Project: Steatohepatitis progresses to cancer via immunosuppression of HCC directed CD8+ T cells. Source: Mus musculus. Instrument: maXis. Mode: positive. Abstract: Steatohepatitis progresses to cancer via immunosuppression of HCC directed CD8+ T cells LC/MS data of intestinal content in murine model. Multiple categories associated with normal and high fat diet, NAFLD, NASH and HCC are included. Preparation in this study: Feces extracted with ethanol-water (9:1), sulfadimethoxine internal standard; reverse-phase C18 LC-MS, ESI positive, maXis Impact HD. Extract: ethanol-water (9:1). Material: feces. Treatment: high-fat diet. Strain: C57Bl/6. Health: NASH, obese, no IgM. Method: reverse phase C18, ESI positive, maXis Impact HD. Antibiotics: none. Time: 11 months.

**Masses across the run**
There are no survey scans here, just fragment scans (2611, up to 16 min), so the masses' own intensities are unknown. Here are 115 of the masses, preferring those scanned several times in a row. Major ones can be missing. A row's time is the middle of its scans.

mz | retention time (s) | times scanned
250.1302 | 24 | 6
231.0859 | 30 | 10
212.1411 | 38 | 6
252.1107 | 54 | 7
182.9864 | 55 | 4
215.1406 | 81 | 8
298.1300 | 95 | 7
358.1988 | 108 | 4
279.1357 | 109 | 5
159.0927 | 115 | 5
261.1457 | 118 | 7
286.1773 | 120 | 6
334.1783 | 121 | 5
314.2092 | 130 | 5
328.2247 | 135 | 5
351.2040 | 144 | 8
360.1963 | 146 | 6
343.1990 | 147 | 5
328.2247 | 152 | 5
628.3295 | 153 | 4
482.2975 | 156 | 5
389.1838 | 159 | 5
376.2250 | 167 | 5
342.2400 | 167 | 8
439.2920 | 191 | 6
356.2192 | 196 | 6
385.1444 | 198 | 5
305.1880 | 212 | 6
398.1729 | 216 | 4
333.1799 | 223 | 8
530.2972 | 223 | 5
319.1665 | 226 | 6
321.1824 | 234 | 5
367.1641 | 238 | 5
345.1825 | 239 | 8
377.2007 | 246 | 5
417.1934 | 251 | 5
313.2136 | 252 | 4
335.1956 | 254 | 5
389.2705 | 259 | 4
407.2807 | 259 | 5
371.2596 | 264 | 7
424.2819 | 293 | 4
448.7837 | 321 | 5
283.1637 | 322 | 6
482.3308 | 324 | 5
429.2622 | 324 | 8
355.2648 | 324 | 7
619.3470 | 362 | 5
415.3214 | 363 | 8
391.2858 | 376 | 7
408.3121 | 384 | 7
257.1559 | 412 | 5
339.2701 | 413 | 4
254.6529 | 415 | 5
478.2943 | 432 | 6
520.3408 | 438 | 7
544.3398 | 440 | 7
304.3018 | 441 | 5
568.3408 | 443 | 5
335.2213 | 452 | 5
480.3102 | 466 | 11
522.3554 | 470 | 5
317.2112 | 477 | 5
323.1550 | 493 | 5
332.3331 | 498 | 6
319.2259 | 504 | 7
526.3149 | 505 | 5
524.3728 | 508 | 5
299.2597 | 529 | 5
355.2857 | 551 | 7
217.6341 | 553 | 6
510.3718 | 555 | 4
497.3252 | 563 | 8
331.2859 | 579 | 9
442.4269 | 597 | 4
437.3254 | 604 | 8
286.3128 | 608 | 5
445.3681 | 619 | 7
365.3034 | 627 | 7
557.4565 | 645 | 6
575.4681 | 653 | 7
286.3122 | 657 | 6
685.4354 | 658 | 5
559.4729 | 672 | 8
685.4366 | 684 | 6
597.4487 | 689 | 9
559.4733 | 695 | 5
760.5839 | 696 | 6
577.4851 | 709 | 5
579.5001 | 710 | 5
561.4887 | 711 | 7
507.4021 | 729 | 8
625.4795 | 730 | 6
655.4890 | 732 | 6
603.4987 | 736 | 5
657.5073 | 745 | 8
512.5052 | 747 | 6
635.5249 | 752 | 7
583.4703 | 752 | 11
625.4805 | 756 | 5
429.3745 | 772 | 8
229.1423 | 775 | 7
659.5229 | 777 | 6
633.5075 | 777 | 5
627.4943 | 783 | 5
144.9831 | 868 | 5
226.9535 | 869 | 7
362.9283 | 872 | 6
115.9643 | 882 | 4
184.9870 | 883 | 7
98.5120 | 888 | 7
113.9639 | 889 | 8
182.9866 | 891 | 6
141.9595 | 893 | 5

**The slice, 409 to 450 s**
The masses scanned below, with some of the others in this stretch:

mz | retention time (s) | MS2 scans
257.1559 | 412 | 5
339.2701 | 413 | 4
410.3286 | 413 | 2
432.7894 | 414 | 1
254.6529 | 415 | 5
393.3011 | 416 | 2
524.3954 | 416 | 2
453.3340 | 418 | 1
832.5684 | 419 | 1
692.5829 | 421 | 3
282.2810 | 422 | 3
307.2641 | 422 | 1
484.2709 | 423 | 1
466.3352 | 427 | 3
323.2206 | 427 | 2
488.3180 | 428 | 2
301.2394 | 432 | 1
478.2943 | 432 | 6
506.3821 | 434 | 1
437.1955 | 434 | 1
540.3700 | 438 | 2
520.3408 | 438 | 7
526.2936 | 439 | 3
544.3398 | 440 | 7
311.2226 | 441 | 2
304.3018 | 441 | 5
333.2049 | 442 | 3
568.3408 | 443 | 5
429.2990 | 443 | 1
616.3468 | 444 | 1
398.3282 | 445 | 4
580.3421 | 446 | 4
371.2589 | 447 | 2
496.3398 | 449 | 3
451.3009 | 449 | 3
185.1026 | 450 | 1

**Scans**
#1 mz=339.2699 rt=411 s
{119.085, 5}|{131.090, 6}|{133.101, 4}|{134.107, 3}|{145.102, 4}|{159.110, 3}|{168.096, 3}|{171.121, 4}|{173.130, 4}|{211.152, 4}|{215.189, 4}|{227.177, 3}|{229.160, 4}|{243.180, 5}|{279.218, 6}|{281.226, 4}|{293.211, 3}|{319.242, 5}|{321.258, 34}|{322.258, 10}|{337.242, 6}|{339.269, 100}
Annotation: Ion formula probably C24H35O+.
Possible structures for C24H34O [M+H]+ (probability): CC12CCC3C(CCC4CC(=C5C=CC=C5)CCC43C)C1CCC2O, p=0.06; C=C1CC2(CC)C(CCC23OCCC3=C)C2CCC3=CCCCC3C12, p=0.06; something else, p=0.88
Peaks: 119.085 C9H11+; 133.101 C10H13+; 145.102 C11H13+; 229.160 C16H21O+; 281.226 C21H29+; 321.258 C24H33+; 339.269 C24H35O+ precursor

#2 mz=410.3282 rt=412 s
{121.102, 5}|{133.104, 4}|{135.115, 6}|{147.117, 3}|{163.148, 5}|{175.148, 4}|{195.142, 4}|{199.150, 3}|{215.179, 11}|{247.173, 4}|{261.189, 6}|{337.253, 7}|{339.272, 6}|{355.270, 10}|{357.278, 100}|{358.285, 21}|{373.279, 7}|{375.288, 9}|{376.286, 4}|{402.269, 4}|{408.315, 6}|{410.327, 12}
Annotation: [M+NH4]+ of C24H40O4; probably ChenoDeoxyCholic acid, CC(CCC(=O)O)C1CCC2C3C(O)CC4CC(O)CCC4(C)C3CCC12C or a near isomer.
Peaks: 121.102 C9H13+; 163.148 C12H19+; 175.148 C13H19+; 215.179 C16H23+; 339.272 C24H35O+; 357.278 C24H37O2+; 375.288 C24H39O3+; 410.327 C24H44NO4+ precursor

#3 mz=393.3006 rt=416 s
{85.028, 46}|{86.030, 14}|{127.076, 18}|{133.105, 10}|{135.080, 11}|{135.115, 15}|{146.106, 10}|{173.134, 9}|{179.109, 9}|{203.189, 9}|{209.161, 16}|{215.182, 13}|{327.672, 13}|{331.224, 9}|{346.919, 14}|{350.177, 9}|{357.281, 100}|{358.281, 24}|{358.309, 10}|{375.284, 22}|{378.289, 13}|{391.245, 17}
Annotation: Appears at about the same time as scan 2, and the two masses fit one molecule, C24H40O4, as [M+NH4]+ there and [M+H]+ here. The ion is then C24H41O4+.
Possible structures for C24H40O4 [M+H]+ (probability): Hyodeoxycholic acid, CC(CCC(=O)O)C1CCC2C3CC(O)C4CC(O)CCC4(C)C3CCC12C, p=0.07; ChenoDeoxyCholic acid, CC(CCC(=O)O)C1CCC2C3C(O)CC4CC(O)CCC4(C)C3CCC12C, p=0.04; Deoxycholic acid, CC(CCC(=O)O)C1CCC2C3CCC4CC(O)CCC4(C)C3CC(O)C12C, p=0.04; something else, p=0.85
Peaks: 85.028 C4H5O2+; 127.076 C7H11O2+; 135.080 C9H11O+; 173.134 C13H17+; 179.109 C11H15O2+; 215.182 C16H23+; 357.281 C24H37O2+

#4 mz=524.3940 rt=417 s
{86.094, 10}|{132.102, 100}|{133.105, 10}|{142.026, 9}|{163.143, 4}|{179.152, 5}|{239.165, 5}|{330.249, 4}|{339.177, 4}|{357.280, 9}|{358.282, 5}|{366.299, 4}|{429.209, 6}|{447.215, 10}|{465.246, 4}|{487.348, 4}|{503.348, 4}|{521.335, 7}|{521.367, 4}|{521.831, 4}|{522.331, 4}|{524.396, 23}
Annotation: Ion formula probably C30H54NO6+.
Peaks: 132.102 C6H14NO2+; 239.165 C14H23O3+; 366.299 C22H40NO3+; 524.396 C30H54NO6+ precursor

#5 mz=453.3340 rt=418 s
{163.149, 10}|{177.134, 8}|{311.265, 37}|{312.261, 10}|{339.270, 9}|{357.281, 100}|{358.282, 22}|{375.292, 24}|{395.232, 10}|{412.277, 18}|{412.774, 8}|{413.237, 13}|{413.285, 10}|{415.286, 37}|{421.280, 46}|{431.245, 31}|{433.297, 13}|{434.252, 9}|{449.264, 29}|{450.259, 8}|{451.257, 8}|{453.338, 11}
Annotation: By mass alone: 163.149 C12H19+. Tentative formulas, best first: C25H45N2O5+, score 0.11.

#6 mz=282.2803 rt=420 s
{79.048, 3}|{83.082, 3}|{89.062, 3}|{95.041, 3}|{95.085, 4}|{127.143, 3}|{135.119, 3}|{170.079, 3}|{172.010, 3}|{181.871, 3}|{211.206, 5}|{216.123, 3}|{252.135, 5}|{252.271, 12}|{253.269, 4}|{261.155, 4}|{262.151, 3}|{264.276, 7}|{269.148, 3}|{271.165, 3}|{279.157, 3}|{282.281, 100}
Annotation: C18H36NO+; most likely C18H35NO as [M+H]+. No structure assigned.

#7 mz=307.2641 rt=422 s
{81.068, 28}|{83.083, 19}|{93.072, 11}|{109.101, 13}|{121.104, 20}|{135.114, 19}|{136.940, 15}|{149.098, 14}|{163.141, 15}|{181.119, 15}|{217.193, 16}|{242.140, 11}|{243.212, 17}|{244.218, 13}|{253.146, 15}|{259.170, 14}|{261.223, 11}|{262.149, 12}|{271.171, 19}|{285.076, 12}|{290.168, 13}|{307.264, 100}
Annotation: Composition C20H35O2+; not identified further. This scan alone may not settle the call.

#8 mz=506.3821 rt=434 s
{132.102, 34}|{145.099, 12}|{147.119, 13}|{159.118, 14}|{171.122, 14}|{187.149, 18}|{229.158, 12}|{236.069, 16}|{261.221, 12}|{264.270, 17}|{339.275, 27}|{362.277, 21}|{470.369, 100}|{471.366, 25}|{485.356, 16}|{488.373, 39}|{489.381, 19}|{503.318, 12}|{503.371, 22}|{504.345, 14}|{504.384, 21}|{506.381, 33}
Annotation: Ion formula probably C30H52NO5+.
Peaks: 132.102 C6H14NO2+; 147.119 C11H15+; 159.118 C12H15+; 187.149 C14H19+; 229.158 C16H21O+; 261.221 C18H29O+; 264.270 C18H34N+; 470.369 C30H48NO3+; 488.373 C30H50NO4+; 506.381 C30H52NO5+ precursor

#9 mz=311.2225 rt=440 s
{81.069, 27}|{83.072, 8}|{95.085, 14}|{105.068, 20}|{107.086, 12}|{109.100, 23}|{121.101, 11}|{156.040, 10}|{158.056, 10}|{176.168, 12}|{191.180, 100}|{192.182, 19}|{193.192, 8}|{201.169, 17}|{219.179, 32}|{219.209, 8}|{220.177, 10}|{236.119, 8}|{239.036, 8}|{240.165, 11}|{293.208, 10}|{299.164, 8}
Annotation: Ion formula probably C18H31O4+.
Possible structures for C18H30O4 [M+H]+ (probability): CC(=O)OCC1C(OC(C)=O)CCC2C(C)(C)CCCC12C, p=0.07; COC(=O)C1C(C)(OC(C)=O)CCC2C(C)(C)CCCC21C, p=0.05; dimethyl 2,3-dicyclohexylbutanedioate, COC(=O)C(C1CCCCC1)C(C(=O)OC)C1CCCCC1, p=0.04; something else, p=0.84
Peaks: 81.069 C6H9+; 95.085 C7H11+; 107.086 C8H11+; 121.101 C9H13+; 191.180 C14H23+; 219.209 C16H27+

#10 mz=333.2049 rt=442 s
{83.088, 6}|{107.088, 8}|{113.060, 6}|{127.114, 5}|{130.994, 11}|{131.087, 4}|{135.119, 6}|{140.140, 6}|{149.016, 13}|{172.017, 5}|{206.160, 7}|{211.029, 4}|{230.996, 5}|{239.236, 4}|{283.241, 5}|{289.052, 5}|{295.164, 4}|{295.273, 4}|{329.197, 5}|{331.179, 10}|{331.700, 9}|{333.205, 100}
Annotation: Ion formula probably C18H30NaO4+. This scan alone may not settle the call.

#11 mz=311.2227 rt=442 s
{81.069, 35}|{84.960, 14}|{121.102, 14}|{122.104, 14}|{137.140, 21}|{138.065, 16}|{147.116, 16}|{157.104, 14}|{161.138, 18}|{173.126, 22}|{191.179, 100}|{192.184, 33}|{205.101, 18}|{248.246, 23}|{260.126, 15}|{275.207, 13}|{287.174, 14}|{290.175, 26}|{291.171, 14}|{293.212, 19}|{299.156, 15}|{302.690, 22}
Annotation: Ion formula probably C18H31O4+. Much of the strong signal is not assigned to this ion.

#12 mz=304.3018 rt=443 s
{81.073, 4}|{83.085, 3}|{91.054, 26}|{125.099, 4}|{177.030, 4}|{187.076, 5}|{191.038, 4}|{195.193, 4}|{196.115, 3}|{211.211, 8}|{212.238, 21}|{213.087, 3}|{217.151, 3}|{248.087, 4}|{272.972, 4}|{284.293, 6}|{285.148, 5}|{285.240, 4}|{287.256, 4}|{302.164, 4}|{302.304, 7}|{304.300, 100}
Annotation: Tentatively Benzododecinium, CCCCCCCCCCCC[N+](C)(C)Cc1ccccc1 or a related isomer (C21H38N, [M]+).

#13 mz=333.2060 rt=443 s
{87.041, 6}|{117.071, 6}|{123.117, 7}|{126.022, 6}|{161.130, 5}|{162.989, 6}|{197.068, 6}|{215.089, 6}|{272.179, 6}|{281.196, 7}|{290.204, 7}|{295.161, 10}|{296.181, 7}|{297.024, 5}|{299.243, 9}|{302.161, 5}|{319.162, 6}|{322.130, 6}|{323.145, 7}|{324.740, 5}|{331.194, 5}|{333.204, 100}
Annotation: Ion formula probably C18H30NaO4+. This scan alone may not settle the call.

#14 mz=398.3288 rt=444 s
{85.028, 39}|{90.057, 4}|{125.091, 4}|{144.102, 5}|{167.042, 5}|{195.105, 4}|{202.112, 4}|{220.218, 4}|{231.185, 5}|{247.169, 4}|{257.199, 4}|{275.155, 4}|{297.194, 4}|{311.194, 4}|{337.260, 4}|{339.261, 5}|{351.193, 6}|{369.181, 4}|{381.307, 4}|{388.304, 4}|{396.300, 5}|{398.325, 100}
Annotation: Composition C23H44NO4+; not identified further. This scan alone may not settle the call.
Peaks: 85.028 C4H5O2+; 144.102 C7H14NO2+; 398.325 C23H44NO4+ precursor

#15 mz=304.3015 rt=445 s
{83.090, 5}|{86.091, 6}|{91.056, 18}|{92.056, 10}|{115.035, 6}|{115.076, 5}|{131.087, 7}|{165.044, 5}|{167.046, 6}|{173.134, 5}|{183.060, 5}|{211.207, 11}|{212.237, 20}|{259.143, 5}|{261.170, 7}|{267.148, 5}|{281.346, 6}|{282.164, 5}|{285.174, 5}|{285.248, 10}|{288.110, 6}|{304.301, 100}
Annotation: Tentatively Benzododecinium, CCCCCCCCCCCC[N+](C)(C)Cc1ccccc1 or a related isomer (C21H38N, [M]+).

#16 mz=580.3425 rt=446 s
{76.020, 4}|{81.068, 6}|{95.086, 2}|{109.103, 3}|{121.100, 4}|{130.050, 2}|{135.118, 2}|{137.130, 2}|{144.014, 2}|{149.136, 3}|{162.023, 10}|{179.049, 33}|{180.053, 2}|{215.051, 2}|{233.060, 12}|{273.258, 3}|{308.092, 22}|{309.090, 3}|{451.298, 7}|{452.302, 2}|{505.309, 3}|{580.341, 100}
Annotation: Tentatively CC(C)=CCCC(C)=CCCC(C)=CCCC(C)=CCSCC(NC(=O)CCC(N)C(=O)O)C(=O)NCC(=O)O or a related isomer (C30H49N3O6S, [M+H]+).
Peaks: 95.086 C7H11+; 109.103 C8H13+; 121.100 C9H13+; 130.050 C5H8NO3+; 135.118 C10H15+; 162.023 C5H8NO3S+; 273.258 C20H33+; 505.309 C28H45N2O4S+; 580.341 C30H50N3O6S+ precursor

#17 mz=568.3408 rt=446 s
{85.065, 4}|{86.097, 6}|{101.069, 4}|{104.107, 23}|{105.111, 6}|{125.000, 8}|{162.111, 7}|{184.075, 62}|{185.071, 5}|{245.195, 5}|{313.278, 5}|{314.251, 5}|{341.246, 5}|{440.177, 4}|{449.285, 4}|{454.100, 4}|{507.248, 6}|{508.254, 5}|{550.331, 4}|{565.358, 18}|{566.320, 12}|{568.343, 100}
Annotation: LPC 22:6, C30H50NO7P, [M+H]+; lysophosphatidylcholine by its class-specific fragments.
Peaks: 85.065 C5H9O+; 86.097 C5H12N+; 104.107 C5H14NO+; 125.000 C2H6O4P+; 314.251 C21H32NO+; 449.285 C26H42O4P+; 550.331 C30H49NO6P+; 568.343 C30H51NO7P+ precursor

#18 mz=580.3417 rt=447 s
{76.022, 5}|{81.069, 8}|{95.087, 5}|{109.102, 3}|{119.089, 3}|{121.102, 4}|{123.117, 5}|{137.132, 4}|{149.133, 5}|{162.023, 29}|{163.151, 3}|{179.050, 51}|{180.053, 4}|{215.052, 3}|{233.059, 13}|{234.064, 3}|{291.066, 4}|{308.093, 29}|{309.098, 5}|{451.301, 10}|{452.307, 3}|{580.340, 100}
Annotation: Tentatively CC(C)=CCCC(C)=CCCC(C)=CCCC(C)=CCSCC(NC(=O)CCC(N)C(=O)O)C(=O)NCC(=O)O or a related isomer (C30H49N3O6S, [M+H]+). Likely class: Carboxylic acids and derivatives.
Peaks: 76.022 C2H6NS+; 81.069 C6H9+; 95.087 C7H11+; 109.102 C8H13+; 119.089 C6H15S+; 121.102 C9H13+; 123.117 C9H15+; 137.132 C10H17+; 149.133 C11H17+; 162.023 C5H8NO3S+; 163.151 C12H19+; 451.301 C25H43N2O3S+; 580.340 C30H50N3O6S+ precursor

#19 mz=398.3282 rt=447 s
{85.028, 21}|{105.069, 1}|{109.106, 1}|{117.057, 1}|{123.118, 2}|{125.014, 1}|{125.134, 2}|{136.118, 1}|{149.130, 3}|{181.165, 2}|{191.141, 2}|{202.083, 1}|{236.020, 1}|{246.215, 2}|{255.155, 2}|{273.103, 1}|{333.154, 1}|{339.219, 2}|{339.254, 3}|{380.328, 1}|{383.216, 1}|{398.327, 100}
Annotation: Ion formula probably C23H44NO4+.
Peaks: 85.028 C4H5O2+; 105.069 C8H9+; 123.118 C9H15+; 125.134 C9H17+; 339.254 C20H35O4+; 398.327 C23H44NO4+ precursor

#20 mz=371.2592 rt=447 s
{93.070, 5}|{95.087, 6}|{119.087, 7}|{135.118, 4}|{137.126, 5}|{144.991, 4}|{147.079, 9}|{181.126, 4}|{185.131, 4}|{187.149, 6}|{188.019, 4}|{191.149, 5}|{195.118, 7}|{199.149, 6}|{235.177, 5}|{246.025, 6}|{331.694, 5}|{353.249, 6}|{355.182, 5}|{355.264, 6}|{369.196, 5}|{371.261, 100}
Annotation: Ion formula probably C24H35O3+.

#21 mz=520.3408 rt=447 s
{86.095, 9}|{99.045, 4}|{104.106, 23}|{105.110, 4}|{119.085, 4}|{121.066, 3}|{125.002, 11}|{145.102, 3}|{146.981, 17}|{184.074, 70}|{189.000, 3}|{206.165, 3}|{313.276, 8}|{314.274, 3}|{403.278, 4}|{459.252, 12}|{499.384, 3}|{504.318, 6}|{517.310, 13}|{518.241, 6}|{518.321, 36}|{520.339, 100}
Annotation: C26H51NO7P+; most likely C26H50NO7P as [M+H]+. No structure assigned.
Peaks: 99.045 C5H7O2+; 104.106 C5H14NO+; 119.085 C9H11+; 121.066 C8H9O+; 125.002 C2H6O4P+; 145.102 C11H13+; 184.074 C5H15NO4P+; 313.276 C19H37O3+; 520.339 C26H51NO7P+ precursor

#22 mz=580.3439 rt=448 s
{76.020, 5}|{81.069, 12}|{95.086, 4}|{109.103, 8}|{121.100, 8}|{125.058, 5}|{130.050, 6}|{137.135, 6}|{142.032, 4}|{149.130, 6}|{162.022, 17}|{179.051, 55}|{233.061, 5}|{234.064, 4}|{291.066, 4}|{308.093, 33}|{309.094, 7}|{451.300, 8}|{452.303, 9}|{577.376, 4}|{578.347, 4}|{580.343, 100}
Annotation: Tentatively CC(C)=CCCC(C)=CCCC(C)=CCCC(C)=CCSCC(NC(=O)CCC(N)C(=O)O)C(=O)NCC(=O)O or a related isomer (C30H49N3O6S, [M+H]+).
Peaks: 81.069 C6H9+; 95.086 C7H11+; 109.103 C8H13+; 121.100 C9H13+; 125.058 C2H9N2O4+; 130.050 C5H8NO3+; 137.135 C10H17+; 142.032 C6H8NOS+; 149.130 C6H17N2O2+; 162.022 C5H8NO3S+; 451.300 C25H43N2O3S+; 580.343 C30H50N3O6S+ precursor

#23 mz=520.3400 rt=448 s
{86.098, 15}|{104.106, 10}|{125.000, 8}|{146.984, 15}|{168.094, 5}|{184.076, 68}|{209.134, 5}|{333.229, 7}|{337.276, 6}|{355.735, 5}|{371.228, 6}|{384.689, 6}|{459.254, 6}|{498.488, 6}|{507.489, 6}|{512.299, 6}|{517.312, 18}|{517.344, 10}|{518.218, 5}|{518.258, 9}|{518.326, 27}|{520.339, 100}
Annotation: Composition C26H51NO7P+; not identified further.
Peaks: 86.098 C5H12N+; 104.106 C5H14NO+; 125.000 C2H6O4P+; 146.984 C4H4O4P+; 209.134 C16H17+; 337.276 C21H37O3+; 520.339 C26H51NO7P+ precursor

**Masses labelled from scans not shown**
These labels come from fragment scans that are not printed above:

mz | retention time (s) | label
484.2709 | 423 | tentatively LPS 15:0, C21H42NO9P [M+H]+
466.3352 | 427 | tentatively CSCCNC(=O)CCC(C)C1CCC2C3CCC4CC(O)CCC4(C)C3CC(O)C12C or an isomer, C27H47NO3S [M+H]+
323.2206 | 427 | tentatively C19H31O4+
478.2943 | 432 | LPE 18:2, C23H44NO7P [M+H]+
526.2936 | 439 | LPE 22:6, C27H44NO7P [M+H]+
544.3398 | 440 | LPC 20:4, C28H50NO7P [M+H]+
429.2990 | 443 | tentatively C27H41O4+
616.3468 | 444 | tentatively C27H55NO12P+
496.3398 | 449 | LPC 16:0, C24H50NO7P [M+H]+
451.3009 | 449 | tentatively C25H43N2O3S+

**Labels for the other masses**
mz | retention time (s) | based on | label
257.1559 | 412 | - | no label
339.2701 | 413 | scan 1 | tentatively C24H35O+
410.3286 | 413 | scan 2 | likely ChenoDeoxyCholic acid or an isomer, C24H40O4 [M+NH4]+
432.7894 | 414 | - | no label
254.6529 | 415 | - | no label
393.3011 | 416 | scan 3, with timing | probably [M+H]+ of the molecule that gives 410.3286 (likely ChenoDeoxyCholic acid or an isomer)
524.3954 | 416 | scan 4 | tentatively C30H54NO6+
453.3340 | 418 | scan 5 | no label
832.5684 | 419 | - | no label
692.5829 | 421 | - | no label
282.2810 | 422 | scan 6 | probably C18H35NO [M+H]+
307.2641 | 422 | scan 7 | probably C20H35O2+
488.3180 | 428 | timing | probably [M+Na]+ of the molecule that gives 466.3352 (C27H47NO3S)
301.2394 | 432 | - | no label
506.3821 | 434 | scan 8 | tentatively C30H52NO5+
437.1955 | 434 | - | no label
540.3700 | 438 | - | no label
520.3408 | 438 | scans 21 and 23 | probably C26H50NO7P [M+H]+
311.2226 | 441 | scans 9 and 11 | tentatively C18H31O4+
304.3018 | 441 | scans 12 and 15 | tentatively Benzododecinium or an isomer, C21H38N [M]+, usually a lab contaminant
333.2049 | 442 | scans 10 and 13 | tentatively C18H30NaO4+
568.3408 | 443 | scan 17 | LPC 22:6, C30H50NO7P [M+H]+
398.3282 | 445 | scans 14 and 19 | probably C23H44NO4+
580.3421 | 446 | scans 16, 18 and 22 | tentatively CC(C)=CCCC(C)=CCCC(C)=CCCC(C)=CCSCC(NC(=O)CCC(N)C(=O)O)C(=O)NCC(=O)O or an isomer, C30H49N3O6S [M+H]+
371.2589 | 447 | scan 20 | tentatively C24H35O3+
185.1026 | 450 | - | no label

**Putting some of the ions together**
- At 413 s, 2 masses probably come from one molecule, likely ChenoDeoxyCholic acid or an isomer (C24H40O4): 410.3286 [M+NH4]+ and 393.3011 [M+H]+.
- At 427 s, 2 masses probably come from one molecule, tentatively CSCCNC(=O)CCC(C)C1CCC2C3CCC4CC(O)CCC4(C)C3CC(O)C12C or an isomer (C27H47NO3S): 466.3352 [M+H]+ and 488.3180 [M+Na]+.